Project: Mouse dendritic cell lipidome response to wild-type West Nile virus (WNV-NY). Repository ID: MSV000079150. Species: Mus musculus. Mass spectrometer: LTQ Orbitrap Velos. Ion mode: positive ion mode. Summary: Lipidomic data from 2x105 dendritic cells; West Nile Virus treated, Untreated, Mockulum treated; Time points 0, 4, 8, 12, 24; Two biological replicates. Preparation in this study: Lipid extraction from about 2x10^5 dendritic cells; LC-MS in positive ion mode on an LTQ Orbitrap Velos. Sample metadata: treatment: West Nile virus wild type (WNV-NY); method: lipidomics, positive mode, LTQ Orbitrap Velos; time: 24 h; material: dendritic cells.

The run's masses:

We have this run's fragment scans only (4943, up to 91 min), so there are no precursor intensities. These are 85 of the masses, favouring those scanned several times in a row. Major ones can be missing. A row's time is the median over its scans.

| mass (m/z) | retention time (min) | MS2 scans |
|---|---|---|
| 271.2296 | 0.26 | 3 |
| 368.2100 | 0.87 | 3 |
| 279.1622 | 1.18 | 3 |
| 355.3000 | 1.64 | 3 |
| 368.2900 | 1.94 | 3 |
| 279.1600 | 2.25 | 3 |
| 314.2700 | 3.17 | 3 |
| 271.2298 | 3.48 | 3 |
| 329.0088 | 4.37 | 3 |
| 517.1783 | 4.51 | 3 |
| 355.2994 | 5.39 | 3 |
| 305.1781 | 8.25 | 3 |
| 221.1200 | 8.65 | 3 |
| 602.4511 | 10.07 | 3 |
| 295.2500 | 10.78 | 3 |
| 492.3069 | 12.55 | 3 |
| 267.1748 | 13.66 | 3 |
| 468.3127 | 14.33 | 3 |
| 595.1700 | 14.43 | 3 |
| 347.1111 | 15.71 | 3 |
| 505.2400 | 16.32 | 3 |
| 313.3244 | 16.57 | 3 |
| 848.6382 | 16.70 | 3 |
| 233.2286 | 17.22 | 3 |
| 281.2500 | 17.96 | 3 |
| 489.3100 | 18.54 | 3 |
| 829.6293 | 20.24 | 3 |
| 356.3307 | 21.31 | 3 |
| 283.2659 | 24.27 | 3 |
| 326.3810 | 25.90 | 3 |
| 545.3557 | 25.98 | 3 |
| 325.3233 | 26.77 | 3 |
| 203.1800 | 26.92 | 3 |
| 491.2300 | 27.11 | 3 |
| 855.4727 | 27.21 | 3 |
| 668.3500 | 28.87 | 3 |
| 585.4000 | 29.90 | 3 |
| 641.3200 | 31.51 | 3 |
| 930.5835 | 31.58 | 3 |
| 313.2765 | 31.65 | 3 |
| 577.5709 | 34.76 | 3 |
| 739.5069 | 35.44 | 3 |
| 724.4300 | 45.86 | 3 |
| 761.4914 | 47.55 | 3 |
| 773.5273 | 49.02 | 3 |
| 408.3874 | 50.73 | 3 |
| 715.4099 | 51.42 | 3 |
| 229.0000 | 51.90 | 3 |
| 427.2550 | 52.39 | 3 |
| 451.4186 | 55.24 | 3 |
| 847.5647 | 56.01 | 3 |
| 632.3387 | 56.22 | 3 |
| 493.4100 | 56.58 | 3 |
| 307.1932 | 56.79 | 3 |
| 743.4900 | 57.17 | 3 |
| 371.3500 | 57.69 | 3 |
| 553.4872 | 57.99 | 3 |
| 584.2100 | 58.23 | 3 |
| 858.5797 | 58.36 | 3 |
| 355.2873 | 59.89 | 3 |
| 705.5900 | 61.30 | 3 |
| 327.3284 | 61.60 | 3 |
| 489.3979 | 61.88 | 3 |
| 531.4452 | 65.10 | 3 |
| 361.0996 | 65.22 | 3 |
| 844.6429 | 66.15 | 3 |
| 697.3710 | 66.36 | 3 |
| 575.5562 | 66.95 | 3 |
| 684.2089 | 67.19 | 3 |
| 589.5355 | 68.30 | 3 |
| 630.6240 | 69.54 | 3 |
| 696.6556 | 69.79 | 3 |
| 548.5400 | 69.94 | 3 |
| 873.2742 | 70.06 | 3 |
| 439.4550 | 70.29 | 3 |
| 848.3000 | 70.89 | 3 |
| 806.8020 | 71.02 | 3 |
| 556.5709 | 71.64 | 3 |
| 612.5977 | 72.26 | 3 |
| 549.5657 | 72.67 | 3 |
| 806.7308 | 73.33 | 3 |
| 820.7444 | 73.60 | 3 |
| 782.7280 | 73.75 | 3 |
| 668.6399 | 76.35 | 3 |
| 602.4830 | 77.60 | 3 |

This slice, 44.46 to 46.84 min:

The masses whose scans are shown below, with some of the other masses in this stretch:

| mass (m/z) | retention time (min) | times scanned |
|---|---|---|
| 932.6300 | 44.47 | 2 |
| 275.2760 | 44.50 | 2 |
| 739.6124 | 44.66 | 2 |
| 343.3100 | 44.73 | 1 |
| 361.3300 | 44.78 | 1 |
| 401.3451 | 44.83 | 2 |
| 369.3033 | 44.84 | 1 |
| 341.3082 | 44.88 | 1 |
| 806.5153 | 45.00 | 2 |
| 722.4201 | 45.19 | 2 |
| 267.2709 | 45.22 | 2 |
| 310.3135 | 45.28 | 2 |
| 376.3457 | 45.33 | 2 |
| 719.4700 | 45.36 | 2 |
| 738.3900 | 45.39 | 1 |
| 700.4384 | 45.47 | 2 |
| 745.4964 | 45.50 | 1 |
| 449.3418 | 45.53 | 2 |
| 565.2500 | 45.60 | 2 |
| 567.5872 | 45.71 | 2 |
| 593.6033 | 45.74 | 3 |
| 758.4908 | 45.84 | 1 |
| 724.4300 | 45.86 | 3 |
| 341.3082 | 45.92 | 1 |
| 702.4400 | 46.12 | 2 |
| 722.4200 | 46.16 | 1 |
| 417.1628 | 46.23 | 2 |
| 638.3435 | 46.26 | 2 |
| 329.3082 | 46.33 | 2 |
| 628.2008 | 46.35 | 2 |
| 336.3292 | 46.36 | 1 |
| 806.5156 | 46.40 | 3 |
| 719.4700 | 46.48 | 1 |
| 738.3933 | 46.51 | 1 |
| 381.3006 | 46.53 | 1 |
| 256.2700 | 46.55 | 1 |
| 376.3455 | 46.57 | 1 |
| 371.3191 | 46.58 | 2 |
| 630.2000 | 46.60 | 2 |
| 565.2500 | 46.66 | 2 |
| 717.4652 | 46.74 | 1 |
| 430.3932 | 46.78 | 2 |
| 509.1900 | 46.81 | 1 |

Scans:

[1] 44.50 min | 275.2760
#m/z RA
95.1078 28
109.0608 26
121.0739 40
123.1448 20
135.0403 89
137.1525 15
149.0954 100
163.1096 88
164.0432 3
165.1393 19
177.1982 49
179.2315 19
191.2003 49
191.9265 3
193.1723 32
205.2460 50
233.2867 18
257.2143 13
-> Composition C20H35+; not identified further. This scan alone may not settle the call. Much of the strong signal is not assigned to this ion.

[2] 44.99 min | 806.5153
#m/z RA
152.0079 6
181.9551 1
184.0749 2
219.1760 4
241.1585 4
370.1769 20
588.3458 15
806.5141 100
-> Tentatively CC(C)Cc1cc(Cn2c(=O)n(Cc3cc(CC(C)C)c(O)c(C(C)(C)C)c3)c(=O)n(Cc3cc(CC(C)C)c(O)c(C(C)(C)C)c3)c2=O)cc(C(C)(C)C)c1O or a related isomer (C48H69N3O6, [M+Na]+). (p = 0.51). Class: Benzene and substituted derivatives.
Annotated peaks:
  806.5141 = C48H69N3NaO6+ precursor
  370.1769 = C18H25N3NaO4+
  241.1585 = C15H22NaO+
  219.1760 = C15H23O+
  184.0749 = C10H11NNaO+
  152.0079 = C3H3N3NaO3+

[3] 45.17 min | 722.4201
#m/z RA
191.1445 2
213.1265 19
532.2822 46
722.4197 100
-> Ion C42H57N3NaO6+, likely [M+Na]+ of C42H57N3O6; structure open. (p = 0.89). Class: Benzene and substituted derivatives.
Annotated peaks:
  722.4197 = C42H57N3NaO6+ precursor
  532.2822 = C29H39N3NaO5+
  213.1265 = C13H18NaO+
  191.1445 = C13H19O+

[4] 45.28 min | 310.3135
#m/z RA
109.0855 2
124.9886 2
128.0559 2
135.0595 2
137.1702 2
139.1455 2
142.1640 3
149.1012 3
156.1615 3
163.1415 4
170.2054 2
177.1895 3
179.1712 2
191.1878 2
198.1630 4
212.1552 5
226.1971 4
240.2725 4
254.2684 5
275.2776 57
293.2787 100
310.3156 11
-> Best ion formula, uncertain: C20H40NO+. Much of the strong signal is not assigned to this ion.

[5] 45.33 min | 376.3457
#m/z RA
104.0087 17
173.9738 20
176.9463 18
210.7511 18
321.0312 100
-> Best ion formula, uncertain: C21H46NO4+. Much of the strong signal is not assigned to this ion.

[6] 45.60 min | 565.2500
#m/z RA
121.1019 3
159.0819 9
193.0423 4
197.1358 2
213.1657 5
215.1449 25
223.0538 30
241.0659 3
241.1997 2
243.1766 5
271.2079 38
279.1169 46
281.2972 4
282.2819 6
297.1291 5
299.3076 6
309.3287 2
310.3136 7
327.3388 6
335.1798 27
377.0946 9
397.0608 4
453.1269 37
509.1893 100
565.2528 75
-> Best ion formula, uncertain: C29H43O7P2+. (p = 0.58).
Annotated peaks:
  565.2528 = C29H43O7P2+ precursor
  509.1893 = C25H35O7P2+ (loss of C4H8)
  453.1269 = C21H27O7P2+
  377.0946 = C15H23O7P2+
  335.1798 = C19H28O3P+
  297.1291 = C22H17O+
  279.1169 = C15H20O3P+
  271.2079 = C19H27O+
  243.1766 = C17H23O+
  223.0538 = C11H12O3P+
  215.1449 = C15H19O+
  213.1657 = C16H21+
  159.0819 = C11H11O+

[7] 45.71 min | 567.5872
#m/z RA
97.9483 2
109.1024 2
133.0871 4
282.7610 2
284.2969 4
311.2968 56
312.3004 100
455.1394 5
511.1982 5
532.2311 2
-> Best ion formula, uncertain: C36H75N2O2+. This scan alone may not settle the call.

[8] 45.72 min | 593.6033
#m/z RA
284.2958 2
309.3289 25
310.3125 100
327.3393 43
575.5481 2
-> [M+H]+ of C38H76N2O2; probably CCCCCCCCCCCCCCCCCC(=O)NCCNC(=O)CCCCCCCCCCCCCCCCC or a near isomer. (p = 0.75). Class: Fatty Acyls.
Annotated peaks:
  327.3393 = C20H43N2O+
  310.3125 = C20H40NO+
  309.3289 = C20H41N2+

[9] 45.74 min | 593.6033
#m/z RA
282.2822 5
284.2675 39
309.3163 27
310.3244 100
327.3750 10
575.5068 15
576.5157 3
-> [M+H]+ of C38H76N2O2; probably CCCCCCCCCCCCCCCCCC(=O)NCCNC(=O)CCCCCCCCCCCCCCCCC or a near isomer. (p = 0.71). Class: Fatty Acyls. This scan alone may not settle the call.
Annotated peaks:
  327.3750 = C21H47N2+
  282.2822 = C18H36NO+

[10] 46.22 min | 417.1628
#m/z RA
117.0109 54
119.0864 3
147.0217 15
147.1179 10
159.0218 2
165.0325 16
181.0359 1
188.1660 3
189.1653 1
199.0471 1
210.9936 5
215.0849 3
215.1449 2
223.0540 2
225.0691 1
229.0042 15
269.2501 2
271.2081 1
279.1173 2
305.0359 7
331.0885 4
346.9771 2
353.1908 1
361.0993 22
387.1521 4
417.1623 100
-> Tentatively CC(C)(C)c1ccc(OP2OCC3(COP(O)OC3)CO2)c(C(C)(C)C)c1 or a related isomer (C19H30O6P2, [M+H]+). (p = 0.52).
Candidates for C19H30O6P2 [M+H]+, with the chance of each:
  CC(C)(C)c1ccc(OP2OCC3(COP(O)OC3)CO2)c(C(C)(C)C)c1, p=0.35
  CC(C)(C)c1cccc(C(C)(C)C)c1OP1OCC2(COP(O)OC2)CO1 (in silico), p=0.03
  none of these, p=0.62
Annotated peaks:
  417.1623 = C19H31O6P2+ precursor
  387.1521 = C18H29O5P2+ (loss of CH2O)
  361.0993 = C15H23O6P2+ (loss of C4H8)
  331.0885 = C14H21O5P2+ (loss of C5H10O)
  305.0359 = C11H15O6P2+
  279.1173 = C15H20O3P+
  229.0042 = C5H11O6P2+
  215.0849 = C10H16O3P+
  210.9936 = C5H9O5P2+
  147.1179 = C11H15+
  147.0217 = C5H8O3P+
  119.0864 = C9H11+

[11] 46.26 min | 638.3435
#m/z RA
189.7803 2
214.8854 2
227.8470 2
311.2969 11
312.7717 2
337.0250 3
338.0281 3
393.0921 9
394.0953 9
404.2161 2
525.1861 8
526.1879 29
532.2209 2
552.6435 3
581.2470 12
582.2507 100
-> Best ion formula, uncertain: C33H54NO7P2+. Another ion of the same compound would help confirm this. Much of the strong signal is not assigned to this ion.

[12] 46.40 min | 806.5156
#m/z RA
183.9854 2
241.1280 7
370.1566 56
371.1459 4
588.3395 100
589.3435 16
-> Best ion formula, uncertain: C48H69N3NaO6+. This scan alone may not settle the call.

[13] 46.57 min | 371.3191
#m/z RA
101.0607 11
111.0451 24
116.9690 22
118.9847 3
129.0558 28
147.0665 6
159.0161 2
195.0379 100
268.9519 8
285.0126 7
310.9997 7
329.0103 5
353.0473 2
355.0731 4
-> Composition C22H43O4+; not identified further. Much of the strong signal is not assigned to this ion.

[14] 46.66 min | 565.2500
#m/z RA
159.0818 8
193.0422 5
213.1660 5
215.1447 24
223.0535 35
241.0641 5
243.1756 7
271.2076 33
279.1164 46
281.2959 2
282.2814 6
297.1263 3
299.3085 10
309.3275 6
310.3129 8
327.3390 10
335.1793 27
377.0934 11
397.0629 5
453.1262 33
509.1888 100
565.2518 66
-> Best ion formula, uncertain: C29H43O7P2+. (p = 0.58).
Annotated peaks:
  565.2518 = C29H43O7P2+ precursor
  509.1888 = C25H35O7P2+ (loss of C4H8)
  453.1262 = C21H27O7P2+
  397.0629 = C17H19O7P2+
  377.0934 = C15H23O7P2+
  335.1793 = C19H28O3P+
  279.1164 = C15H20O3P+
  271.2076 = C19H27O+
  243.1756 = C17H23O+
  241.0641 = C11H14O4P+
  223.0535 = C11H12O3P+
  215.1447 = C15H19O+
  213.1660 = C16H21+
  159.0818 = C11H11O+

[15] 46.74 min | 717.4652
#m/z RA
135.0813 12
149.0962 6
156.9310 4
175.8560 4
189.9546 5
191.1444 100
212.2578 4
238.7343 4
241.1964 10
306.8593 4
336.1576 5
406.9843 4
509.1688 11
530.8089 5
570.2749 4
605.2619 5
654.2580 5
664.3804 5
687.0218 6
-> Best ion formula, uncertain: C42H61N4O6+. (p = 0.79).
Annotated peaks:
  336.1576 = C16H22N3O5+
  241.1964 = C18H25+
  191.1444 = C13H19O+
  135.0813 = C9H11O+

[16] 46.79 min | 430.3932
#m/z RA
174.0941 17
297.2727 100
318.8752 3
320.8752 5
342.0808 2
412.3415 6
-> Composition C25H52NO4+; not identified further. This scan alone may not settle the call. Much of the strong signal is not assigned to this ion.

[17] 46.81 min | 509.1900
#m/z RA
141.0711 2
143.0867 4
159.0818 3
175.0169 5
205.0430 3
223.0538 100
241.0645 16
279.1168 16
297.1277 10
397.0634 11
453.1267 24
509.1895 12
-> Reads as metal adduct ion. (p = 0.66)

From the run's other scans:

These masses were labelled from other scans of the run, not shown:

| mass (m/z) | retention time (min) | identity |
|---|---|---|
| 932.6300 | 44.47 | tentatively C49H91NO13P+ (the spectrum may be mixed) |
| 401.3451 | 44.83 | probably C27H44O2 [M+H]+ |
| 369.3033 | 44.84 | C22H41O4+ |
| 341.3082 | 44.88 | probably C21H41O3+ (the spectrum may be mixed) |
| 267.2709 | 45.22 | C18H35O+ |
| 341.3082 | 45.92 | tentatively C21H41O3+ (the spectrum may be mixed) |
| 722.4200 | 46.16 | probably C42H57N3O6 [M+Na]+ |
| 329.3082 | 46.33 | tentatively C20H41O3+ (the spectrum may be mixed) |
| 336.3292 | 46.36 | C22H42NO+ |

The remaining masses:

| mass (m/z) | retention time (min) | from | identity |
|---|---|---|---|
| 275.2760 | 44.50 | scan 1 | probably C20H35+ (the spectrum may be mixed) |
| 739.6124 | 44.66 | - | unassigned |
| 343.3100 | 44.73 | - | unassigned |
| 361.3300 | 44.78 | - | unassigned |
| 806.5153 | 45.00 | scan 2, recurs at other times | tentatively CC(C)Cc1cc(Cn2c(=O)n(Cc3cc(CC(C)C)c(O)c(C(C)(C)C)c3)c(=O)n(Cc3cc(CC(C)C)c(O)c(C(C)(C)C)c3)c2=O)cc(C(C)(C)C)c1O or an isomer, C48H69N3O6 [M+Na]+, usually a lab contaminant (perhaps background, or a peak's tail) |
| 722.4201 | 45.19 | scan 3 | probably C42H57N3O6 [M+Na]+ |
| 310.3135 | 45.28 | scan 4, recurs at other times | tentatively C20H40NO+ (the spectrum may be mixed) (perhaps background, or a peak's tail) |
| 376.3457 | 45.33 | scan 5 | tentatively C21H46NO4+ (the spectrum may be mixed) |
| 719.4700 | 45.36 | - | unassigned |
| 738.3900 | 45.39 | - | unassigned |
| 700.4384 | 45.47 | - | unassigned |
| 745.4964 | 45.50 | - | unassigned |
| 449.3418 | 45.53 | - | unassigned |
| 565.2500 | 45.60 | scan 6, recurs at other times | tentatively C29H43O7P2+ (perhaps background, or a peak's tail) |
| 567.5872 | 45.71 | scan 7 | tentatively C36H75N2O2+ |
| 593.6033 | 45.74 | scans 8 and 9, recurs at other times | likely CCCCCCCCCCCCCCCCCC(=O)NCCNC(=O)CCCCCCCCCCCCCCCCC or an isomer, C38H76N2O2 [M+H]+, usually a lab contaminant (perhaps background, or a peak's tail) |
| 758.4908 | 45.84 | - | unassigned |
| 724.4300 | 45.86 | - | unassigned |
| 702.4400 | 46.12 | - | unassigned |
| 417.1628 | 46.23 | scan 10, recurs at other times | tentatively CC(C)(C)c1ccc(OP2OCC3(COP(O)OC3)CO2)c(C(C)(C)C)c1 or an isomer, C19H30O6P2 [M+H]+, usually a lab contaminant (perhaps background, or a peak's tail) |
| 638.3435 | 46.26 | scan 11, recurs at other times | tentatively C33H54NO7P2+ (the spectrum may be mixed) (perhaps background, or a peak's tail) |
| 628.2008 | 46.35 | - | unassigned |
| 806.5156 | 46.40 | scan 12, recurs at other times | tentatively C48H69N3NaO6+ (perhaps background, or a peak's tail) |
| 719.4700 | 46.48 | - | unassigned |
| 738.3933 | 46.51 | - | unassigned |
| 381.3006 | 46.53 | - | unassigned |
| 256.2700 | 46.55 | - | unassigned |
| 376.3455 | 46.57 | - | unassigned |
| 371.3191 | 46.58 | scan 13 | probably C22H43O4+ (the spectrum may be mixed) |
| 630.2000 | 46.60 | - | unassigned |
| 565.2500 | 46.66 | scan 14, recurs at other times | tentatively C29H43O7P2+ (perhaps background, or a peak's tail) |
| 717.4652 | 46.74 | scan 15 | tentatively C42H61N4O6+ |
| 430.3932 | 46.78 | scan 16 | probably C25H52NO4+ (the spectrum may be mixed) |
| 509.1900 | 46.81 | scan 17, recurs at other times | probably a metal adduct ion (perhaps background, or a peak's tail) |